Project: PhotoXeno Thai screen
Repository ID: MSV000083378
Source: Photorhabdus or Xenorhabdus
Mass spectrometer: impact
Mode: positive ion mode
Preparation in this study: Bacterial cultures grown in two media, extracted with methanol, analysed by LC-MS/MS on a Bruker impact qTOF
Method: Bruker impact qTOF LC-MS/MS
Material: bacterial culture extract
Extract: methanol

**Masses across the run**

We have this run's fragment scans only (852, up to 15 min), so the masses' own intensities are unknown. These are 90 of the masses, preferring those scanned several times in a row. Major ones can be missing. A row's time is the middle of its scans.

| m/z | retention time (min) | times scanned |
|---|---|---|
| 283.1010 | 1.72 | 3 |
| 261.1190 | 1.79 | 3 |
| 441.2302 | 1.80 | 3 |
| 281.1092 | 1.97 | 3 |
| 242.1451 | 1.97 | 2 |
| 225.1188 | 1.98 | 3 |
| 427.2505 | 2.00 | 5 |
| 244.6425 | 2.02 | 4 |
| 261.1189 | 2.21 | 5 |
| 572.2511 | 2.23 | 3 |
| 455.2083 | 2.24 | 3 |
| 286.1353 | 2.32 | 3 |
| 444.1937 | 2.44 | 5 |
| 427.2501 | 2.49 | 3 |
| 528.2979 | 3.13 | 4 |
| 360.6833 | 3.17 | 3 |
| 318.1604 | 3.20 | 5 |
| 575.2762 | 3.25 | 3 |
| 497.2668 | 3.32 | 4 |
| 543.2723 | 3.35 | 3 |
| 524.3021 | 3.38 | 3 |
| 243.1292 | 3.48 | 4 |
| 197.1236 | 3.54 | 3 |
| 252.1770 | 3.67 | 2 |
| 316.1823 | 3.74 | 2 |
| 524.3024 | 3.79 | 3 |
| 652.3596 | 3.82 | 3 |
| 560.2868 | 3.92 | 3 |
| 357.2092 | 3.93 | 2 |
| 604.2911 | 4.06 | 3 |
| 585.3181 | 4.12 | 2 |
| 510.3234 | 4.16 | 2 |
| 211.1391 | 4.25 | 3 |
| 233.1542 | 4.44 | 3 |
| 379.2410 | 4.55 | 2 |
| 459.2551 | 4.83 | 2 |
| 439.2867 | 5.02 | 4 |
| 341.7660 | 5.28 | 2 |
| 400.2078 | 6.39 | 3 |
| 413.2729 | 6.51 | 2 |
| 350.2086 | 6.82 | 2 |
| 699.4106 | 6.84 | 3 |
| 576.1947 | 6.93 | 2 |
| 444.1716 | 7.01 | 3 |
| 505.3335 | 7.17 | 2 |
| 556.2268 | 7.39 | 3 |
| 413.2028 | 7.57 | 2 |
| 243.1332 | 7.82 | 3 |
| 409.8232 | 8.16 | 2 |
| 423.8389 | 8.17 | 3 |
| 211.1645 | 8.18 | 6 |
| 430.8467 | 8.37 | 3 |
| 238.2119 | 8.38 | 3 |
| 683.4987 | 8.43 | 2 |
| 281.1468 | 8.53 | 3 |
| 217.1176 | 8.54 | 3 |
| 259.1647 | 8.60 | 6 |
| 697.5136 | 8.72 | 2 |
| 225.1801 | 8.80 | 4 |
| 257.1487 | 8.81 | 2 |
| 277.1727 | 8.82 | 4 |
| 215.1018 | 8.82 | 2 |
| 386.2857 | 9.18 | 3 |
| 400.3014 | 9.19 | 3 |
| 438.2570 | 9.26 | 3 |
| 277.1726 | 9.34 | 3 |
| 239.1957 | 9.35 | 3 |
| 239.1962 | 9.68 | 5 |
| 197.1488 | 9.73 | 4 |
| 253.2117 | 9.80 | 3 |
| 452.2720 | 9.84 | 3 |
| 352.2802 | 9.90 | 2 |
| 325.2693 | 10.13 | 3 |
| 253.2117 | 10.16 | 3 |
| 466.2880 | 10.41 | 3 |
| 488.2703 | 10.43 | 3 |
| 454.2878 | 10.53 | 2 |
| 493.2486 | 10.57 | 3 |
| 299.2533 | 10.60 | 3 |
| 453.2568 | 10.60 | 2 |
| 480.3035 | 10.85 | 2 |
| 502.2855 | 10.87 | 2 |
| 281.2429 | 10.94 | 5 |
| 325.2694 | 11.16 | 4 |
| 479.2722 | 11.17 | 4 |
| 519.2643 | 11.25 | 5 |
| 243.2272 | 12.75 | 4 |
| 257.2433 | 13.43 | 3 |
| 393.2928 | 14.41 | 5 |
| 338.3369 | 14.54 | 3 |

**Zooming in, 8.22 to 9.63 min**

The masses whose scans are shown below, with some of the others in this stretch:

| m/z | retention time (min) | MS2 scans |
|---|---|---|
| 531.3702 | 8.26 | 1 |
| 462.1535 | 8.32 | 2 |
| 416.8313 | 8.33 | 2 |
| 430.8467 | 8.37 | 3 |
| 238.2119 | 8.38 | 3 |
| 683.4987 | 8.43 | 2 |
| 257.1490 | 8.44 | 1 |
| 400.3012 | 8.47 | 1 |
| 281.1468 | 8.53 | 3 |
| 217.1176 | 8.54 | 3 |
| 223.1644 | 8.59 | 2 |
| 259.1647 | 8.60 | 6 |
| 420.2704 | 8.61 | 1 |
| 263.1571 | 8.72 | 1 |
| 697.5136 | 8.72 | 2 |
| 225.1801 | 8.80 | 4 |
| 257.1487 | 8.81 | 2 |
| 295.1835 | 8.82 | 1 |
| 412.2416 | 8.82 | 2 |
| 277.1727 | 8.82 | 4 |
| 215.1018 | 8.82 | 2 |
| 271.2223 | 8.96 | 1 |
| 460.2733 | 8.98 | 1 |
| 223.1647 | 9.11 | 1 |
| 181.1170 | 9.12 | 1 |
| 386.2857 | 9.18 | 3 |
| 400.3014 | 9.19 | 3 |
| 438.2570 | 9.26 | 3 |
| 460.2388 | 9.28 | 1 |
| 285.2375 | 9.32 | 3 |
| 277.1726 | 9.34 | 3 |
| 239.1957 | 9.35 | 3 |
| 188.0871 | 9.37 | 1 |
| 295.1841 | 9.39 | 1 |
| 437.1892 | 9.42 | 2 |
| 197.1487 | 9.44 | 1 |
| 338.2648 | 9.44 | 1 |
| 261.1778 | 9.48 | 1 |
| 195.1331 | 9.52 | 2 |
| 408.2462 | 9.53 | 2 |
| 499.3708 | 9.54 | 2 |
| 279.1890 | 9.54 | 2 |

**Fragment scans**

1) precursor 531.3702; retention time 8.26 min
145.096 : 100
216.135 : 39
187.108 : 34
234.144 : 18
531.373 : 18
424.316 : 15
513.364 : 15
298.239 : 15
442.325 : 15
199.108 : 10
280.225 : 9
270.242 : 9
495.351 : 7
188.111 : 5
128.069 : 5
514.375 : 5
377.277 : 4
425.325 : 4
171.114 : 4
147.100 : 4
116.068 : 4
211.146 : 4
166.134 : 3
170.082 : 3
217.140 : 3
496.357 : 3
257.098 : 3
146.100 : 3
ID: Ion C26H51N4O7+, likely [M+H]+ of C26H50N4O7; structure open. Estimated probability 0.92.
Peak assignments: 128.069 C6H10NO2+; 145.096 C6H13N2O2+; 171.114 C8H15N2O2+; 187.108 C8H15N2O3+; 199.108 C9H15N2O3+; 234.144 C9H20N3O4+; 270.242 C16H32NO2+; 280.225 C17H30NO2+; 298.239 C17H32NO3+; 377.277 C17H37N4O5+ (C9H14O2 lost); 424.316 C23H42N3O4+ (C3H9NO3 lost); 442.325 C23H44N3O5+ (C3H7NO2 lost); 495.351 C26H47N4O5+ (2 H2O lost); 513.364 C26H49N4O6+ (H2O lost); 531.373 precursor

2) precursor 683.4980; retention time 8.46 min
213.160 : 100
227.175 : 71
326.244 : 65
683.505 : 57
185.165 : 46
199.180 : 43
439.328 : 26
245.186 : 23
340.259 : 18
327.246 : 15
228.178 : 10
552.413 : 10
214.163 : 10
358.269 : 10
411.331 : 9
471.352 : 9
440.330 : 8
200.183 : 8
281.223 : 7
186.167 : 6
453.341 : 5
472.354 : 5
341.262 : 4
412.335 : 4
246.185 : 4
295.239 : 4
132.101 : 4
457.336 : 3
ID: Ion C35H67N6O7+, likely [M+H]+ of C35H66N6O7; structure open. Estimated probability 0.98.
Peak assignments: 185.165 C10H21N2O+; 199.180 C11H23N2O+; 213.160 C11H21N2O2+; 227.175 C12H23N2O2+; 245.186 C12H25N2O3+; 439.328 C23H43N4O4+; 683.505 precursor

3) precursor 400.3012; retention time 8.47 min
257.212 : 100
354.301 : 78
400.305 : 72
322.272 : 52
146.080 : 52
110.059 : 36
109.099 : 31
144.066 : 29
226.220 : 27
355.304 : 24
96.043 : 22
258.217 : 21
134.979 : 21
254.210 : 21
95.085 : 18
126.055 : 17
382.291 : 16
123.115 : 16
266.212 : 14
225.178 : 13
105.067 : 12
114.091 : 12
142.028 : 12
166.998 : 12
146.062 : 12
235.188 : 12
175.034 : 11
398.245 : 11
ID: Best ion formula, uncertain: C22H42NO5+. Estimated probability 0.84.
Peak assignments: 95.085 C7H11+; 96.043 C5H6NO+; 105.067 C8H9+; 109.099 C8H13+; 110.059 C6H8NO+; 114.091 C6H12NO+; 123.115 C9H15+; 126.055 C6H8NO2+; 144.066 C6H10NO3+; 146.080 C6H12NO3+; 235.188 C12H27O4+ (C10H15NO lost); 254.210 C15H28NO2+ (C7H14O3 lost); 257.212 C15H29O3+ (C7H13NO2 lost); 266.212 C16H28NO2+ (C6H14O3 lost); 322.272 C20H36NO2+ (C2H6O3 lost); 354.301 C21H40NO3+ (CH2O2 lost); 382.291 C22H40NO4+ (H2O lost); 400.305 precursor

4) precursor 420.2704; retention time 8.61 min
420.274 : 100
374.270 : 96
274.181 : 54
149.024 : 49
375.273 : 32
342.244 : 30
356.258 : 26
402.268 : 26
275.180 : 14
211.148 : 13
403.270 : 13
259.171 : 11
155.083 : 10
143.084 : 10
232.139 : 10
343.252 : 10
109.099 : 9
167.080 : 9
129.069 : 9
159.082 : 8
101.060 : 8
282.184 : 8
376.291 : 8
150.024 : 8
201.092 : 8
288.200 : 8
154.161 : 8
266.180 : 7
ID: Best ion formula, uncertain: C24H38NO5+. Estimated probability 0.56.
Peak assignments: 101.060 C5H9O2+; 109.099 C8H13+; 129.069 C10H9+; 143.084 C11H11+; 149.024 C8H5O3+; 155.083 C12H11+; 201.092 C13H13O2+; 211.148 C16H19+; 274.181 C17H24NO2+ (C7H14O3 lost); 275.180 C21H23+; 342.244 C22H32NO2+ (C2H6O3 lost); 356.258 C23H34NO2+ (CH2O2 + H2O lost); 374.270 C23H36NO3+ (CH2O2 lost); 420.274 precursor

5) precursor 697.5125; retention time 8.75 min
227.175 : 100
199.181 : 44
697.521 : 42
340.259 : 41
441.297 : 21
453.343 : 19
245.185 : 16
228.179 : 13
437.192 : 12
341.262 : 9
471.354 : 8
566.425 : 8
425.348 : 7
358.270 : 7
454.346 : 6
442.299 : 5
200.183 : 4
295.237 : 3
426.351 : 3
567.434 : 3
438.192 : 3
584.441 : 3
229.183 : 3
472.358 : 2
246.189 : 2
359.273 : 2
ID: Ion C36H69N6O7+, likely [M+H]+ of C36H68N6O7; structure open. Estimated probability 0.92. Class: Carboxylic acids and derivatives.
Possible structures for C36H68N6O7 [M+H]+ (probability): CC(C)CC(N)C(=O)NC(CC(C)C)C(=O)NC(CC(C)C)C(=O)NC(CC(C)C)C(=O)NC(CC(C)C)C(=O)NC(CC(C)C)C(=O)O (33%); not listed (67%)
Peak assignments: 199.181 C11H23N2O+; 227.175 C12H23N2O2+; 245.185 C12H25N2O3+; 425.348 C23H45N4O3+; 453.343 C24H45N4O4+; 471.354 C24H47N4O5+; 697.521 precursor

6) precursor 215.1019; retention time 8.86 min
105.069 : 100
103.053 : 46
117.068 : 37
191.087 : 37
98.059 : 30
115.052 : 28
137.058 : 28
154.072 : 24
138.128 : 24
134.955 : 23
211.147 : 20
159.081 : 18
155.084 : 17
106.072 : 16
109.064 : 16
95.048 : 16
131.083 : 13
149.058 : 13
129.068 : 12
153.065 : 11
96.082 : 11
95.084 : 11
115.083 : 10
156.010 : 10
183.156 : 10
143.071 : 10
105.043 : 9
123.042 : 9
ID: By mass alone: 96.082 C6H10N+. Candidate ion formulas, none certain: C9H15N2O4+ 0.23. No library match.

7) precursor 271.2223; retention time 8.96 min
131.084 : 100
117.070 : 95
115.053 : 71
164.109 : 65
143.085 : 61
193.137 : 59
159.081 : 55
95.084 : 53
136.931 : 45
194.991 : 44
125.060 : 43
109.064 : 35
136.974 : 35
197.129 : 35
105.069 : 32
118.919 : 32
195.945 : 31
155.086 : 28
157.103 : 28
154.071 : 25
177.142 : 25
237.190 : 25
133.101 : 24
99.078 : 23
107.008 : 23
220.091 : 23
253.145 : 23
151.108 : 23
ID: No formula scored well. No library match.

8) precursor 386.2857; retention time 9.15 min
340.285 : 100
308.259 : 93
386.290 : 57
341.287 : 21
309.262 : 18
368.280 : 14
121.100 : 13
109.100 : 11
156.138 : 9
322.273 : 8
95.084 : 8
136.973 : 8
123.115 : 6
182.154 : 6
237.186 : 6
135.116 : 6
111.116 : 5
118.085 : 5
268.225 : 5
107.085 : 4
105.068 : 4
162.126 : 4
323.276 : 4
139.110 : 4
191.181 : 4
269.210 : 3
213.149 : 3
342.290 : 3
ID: Ion C21H40NO5+, likely [M+H]+ of C21H39NO5; structure open. Estimated probability 0.86.
Peak assignments: 95.084 C7H11+; 105.068 C8H9+; 107.085 C8H11+; 109.100 C8H13+; 111.116 C8H15+; 118.085 C5H12NO2+; 121.100 C9H13+; 123.115 C9H15+; 135.116 C10H15+; 156.138 C9H18NO+; 182.154 C11H20NO+; 237.186 C15H25O2+ (C6H15NO3 lost); 268.225 C16H30NO2+ (C5H10O3 lost); 308.259 C19H34NO2+ (C2H6O3 lost); 322.273 C20H36NO2+ (CH2O2 + H2O lost); 340.285 C20H38NO3+ (CH2O2 lost); 368.280 C21H38NO4+ (H2O lost); 386.290 precursor

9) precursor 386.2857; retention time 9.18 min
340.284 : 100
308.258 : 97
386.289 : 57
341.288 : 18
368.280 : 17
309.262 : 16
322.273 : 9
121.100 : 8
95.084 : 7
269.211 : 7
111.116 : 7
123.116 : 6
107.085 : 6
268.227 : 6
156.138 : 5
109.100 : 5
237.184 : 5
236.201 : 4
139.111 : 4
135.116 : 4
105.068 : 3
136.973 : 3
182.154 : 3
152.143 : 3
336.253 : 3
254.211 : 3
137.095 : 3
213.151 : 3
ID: Ion C21H40NO5+, likely [M+H]+ of C21H39NO5; structure open. Estimated probability 0.86.
Peak assignments: 95.084 C7H11+; 107.085 C8H11+; 109.100 C8H13+; 111.116 C8H15+; 121.100 C9H13+; 123.116 C9H15+; 156.138 C9H18NO+; 236.201 C15H26NO+ (C6H14O4 lost); 237.184 C15H25O2+ (C6H15NO3 lost); 268.227 C16H30NO2+ (C5H10O3 lost); 269.211 C16H29O3+ (C5H11NO2 lost); 308.258 C19H34NO2+ (C2H6O3 lost); 322.273 C20H36NO2+ (CH2O2 + H2O lost); 340.284 C20H38NO3+ (CH2O2 lost); 368.280 C21H38NO4+ (H2O lost); 386.289 precursor

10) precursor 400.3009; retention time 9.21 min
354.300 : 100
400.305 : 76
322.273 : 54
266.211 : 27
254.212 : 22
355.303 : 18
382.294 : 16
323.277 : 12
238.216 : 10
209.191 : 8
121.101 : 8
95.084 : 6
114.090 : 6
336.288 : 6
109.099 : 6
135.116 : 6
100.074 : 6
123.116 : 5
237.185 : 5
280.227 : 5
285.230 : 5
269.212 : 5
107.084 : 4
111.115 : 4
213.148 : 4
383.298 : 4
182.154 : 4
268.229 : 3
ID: Ion C22H42NO5+, likely [M+H]+ of C22H41NO5; structure open. Estimated probability 0.95.
Peak assignments: 95.084 C7H11+; 100.074 C5H10NO+; 107.084 C8H11+; 109.099 C8H13+; 111.115 C8H15+; 114.090 C6H12NO+; 121.101 C9H13+; 123.116 C9H15+; 135.116 C10H15+; 209.191 C14H25O+ (C8H17NO4 lost); 237.185 C15H25O2+ (C7H17NO3 lost); 238.216 C15H28NO+ (C7H14O4 lost); 254.212 C15H28NO2+ (C7H14O3 lost); 266.211 C16H28NO2+ (C6H14O3 lost); 280.227 C17H30NO2+ (C5H12O3 lost); 322.273 C20H36NO2+ (C2H6O3 lost); 336.288 C21H38NO2+ (CH2O2 + H2O lost); 354.300 C21H40NO3+ (CH2O2 lost); 382.294 C22H40NO4+ (H2O lost); 400.305 precursor

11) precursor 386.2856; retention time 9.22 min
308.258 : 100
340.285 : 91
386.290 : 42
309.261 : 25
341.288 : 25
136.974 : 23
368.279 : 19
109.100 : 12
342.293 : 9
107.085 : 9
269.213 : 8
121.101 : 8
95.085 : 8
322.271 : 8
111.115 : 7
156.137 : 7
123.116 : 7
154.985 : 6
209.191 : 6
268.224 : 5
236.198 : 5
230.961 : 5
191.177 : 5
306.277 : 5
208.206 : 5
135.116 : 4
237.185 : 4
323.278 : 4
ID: Ion C21H40NO5+, likely [M+H]+ of C21H39NO5; structure open. Estimated probability 0.85.
Peak assignments: 95.085 C7H11+; 107.085 C8H11+; 109.100 C8H13+; 111.115 C8H15+; 121.101 C9H13+; 123.116 C9H15+; 135.116 C10H15+; 156.137 C9H18NO+; 191.177 C14H23+ (C7H17NO5 lost); 208.206 C14H26N+ (C7H14O5 lost); 209.191 C14H25O+ (C7H15NO4 lost); 236.198 C15H26NO+ (C6H14O4 lost); 237.185 C15H25O2+ (C6H15NO3 lost); 268.224 C16H30NO2+ (C5H10O3 lost); 306.277 C20H36NO+ (CH4O4 lost); 308.258 C19H34NO2+ (C2H6O3 lost); 322.271 C20H36NO2+ (CH2O2 + H2O lost); 340.285 C20H38NO3+ (CH2O2 lost); 368.279 C21H38NO4+ (H2O lost); 386.290 precursor

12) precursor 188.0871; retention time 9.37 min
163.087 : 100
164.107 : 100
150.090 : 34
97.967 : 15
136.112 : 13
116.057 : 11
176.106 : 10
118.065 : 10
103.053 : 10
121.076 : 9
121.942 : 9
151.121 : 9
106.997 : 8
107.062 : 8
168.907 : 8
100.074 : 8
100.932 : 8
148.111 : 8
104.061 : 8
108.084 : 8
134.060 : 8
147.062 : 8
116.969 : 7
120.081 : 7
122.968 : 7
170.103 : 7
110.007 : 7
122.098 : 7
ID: No formula scored well. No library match.

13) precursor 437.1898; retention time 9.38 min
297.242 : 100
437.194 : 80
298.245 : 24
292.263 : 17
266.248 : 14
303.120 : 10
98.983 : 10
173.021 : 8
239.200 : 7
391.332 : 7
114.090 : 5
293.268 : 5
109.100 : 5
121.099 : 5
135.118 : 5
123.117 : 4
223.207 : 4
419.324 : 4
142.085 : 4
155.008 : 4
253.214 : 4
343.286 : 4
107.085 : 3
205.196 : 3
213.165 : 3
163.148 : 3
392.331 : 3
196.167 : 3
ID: Best ion formula, uncertain: C24H30NaO6+. A better scan would help confirm this. Some main peaks are unassigned, so the spectrum may be mixed.

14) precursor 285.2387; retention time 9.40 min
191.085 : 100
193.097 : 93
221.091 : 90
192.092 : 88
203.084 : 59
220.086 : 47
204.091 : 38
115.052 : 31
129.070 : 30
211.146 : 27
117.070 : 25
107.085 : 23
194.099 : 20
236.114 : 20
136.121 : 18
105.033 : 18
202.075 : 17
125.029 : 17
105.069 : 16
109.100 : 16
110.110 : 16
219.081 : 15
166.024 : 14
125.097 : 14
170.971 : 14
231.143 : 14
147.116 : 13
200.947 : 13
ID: No formula scored well. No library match.

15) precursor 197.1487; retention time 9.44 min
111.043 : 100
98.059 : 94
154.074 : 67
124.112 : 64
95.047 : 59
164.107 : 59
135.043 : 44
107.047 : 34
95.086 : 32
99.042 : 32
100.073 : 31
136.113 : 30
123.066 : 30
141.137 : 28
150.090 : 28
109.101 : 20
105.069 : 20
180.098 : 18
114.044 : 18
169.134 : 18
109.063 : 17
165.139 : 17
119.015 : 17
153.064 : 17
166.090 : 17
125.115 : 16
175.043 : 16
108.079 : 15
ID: No formula scored well. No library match.

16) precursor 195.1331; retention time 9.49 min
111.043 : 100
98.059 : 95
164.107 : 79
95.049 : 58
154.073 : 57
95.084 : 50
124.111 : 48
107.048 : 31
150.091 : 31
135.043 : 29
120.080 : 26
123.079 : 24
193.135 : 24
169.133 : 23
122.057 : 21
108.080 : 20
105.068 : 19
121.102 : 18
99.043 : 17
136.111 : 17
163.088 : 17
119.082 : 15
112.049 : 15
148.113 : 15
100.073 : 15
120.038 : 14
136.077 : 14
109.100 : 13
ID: No formula scored well. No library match.

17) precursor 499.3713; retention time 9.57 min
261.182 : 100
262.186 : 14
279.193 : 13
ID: Candidate ion formulas, none certain: C27H51N2O6+ 0.25. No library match.

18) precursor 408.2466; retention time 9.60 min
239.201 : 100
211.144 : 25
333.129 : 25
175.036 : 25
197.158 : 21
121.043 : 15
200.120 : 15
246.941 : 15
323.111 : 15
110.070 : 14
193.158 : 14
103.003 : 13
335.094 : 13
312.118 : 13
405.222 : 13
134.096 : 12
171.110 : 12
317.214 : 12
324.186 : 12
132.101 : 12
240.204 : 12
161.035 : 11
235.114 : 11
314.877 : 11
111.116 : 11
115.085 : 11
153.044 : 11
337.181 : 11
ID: By mass alone: 115.085 C5H11N2O+, 111.116 C8H15+. No formula scored well. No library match.

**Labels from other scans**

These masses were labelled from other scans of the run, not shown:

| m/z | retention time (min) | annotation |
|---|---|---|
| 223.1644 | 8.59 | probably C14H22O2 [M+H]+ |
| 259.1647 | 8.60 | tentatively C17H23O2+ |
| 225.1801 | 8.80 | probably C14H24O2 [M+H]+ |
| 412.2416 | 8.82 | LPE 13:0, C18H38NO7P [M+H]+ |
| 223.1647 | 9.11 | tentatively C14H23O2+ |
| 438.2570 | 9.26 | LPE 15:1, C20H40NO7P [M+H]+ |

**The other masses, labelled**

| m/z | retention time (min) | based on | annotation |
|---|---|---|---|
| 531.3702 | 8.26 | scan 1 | probably C26H50N4O7 [M+H]+ |
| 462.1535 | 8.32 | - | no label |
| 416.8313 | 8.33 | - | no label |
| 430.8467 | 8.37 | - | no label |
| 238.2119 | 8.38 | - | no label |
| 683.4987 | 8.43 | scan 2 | probably C35H66N6O7 [M+H]+ |
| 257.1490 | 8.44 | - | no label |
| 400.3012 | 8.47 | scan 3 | tentatively C22H42NO5+ |
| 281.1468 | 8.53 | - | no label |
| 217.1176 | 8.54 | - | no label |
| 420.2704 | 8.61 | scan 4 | tentatively C24H38NO5+ |
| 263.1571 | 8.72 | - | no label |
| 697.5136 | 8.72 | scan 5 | probably C36H68N6O7 [M+H]+ |
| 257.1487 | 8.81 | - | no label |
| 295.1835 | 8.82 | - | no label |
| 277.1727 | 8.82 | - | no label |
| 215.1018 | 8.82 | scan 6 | no label |
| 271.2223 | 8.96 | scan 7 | no label |
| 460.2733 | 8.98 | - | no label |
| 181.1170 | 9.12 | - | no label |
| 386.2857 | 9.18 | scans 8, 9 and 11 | probably C21H39NO5 [M+H]+ |
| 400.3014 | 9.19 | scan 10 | probably C22H41NO5 [M+H]+ |
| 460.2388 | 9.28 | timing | probably [M+Na]+ of the molecule that gives 438.2570 (LPE 15:1) |
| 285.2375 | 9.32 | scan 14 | no label |
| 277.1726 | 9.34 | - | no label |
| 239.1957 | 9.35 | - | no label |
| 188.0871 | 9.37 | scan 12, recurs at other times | no label (perhaps background, or a peak's tail) |
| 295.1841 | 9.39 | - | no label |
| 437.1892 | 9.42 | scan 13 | tentatively C24H30NaO6+ (the spectrum may be mixed) |
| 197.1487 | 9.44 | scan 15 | no label |
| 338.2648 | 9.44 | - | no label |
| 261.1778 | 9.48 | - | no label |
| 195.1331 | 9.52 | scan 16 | no label |
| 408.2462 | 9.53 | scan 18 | no label |
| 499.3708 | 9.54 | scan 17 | no label |
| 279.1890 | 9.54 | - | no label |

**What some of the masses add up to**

- At 9.26 min, 2 masses probably come from one molecule, LPE 15:1 (C20H40NO7P): 438.2570 [M+H]+ and 460.2388 [M+Na]+.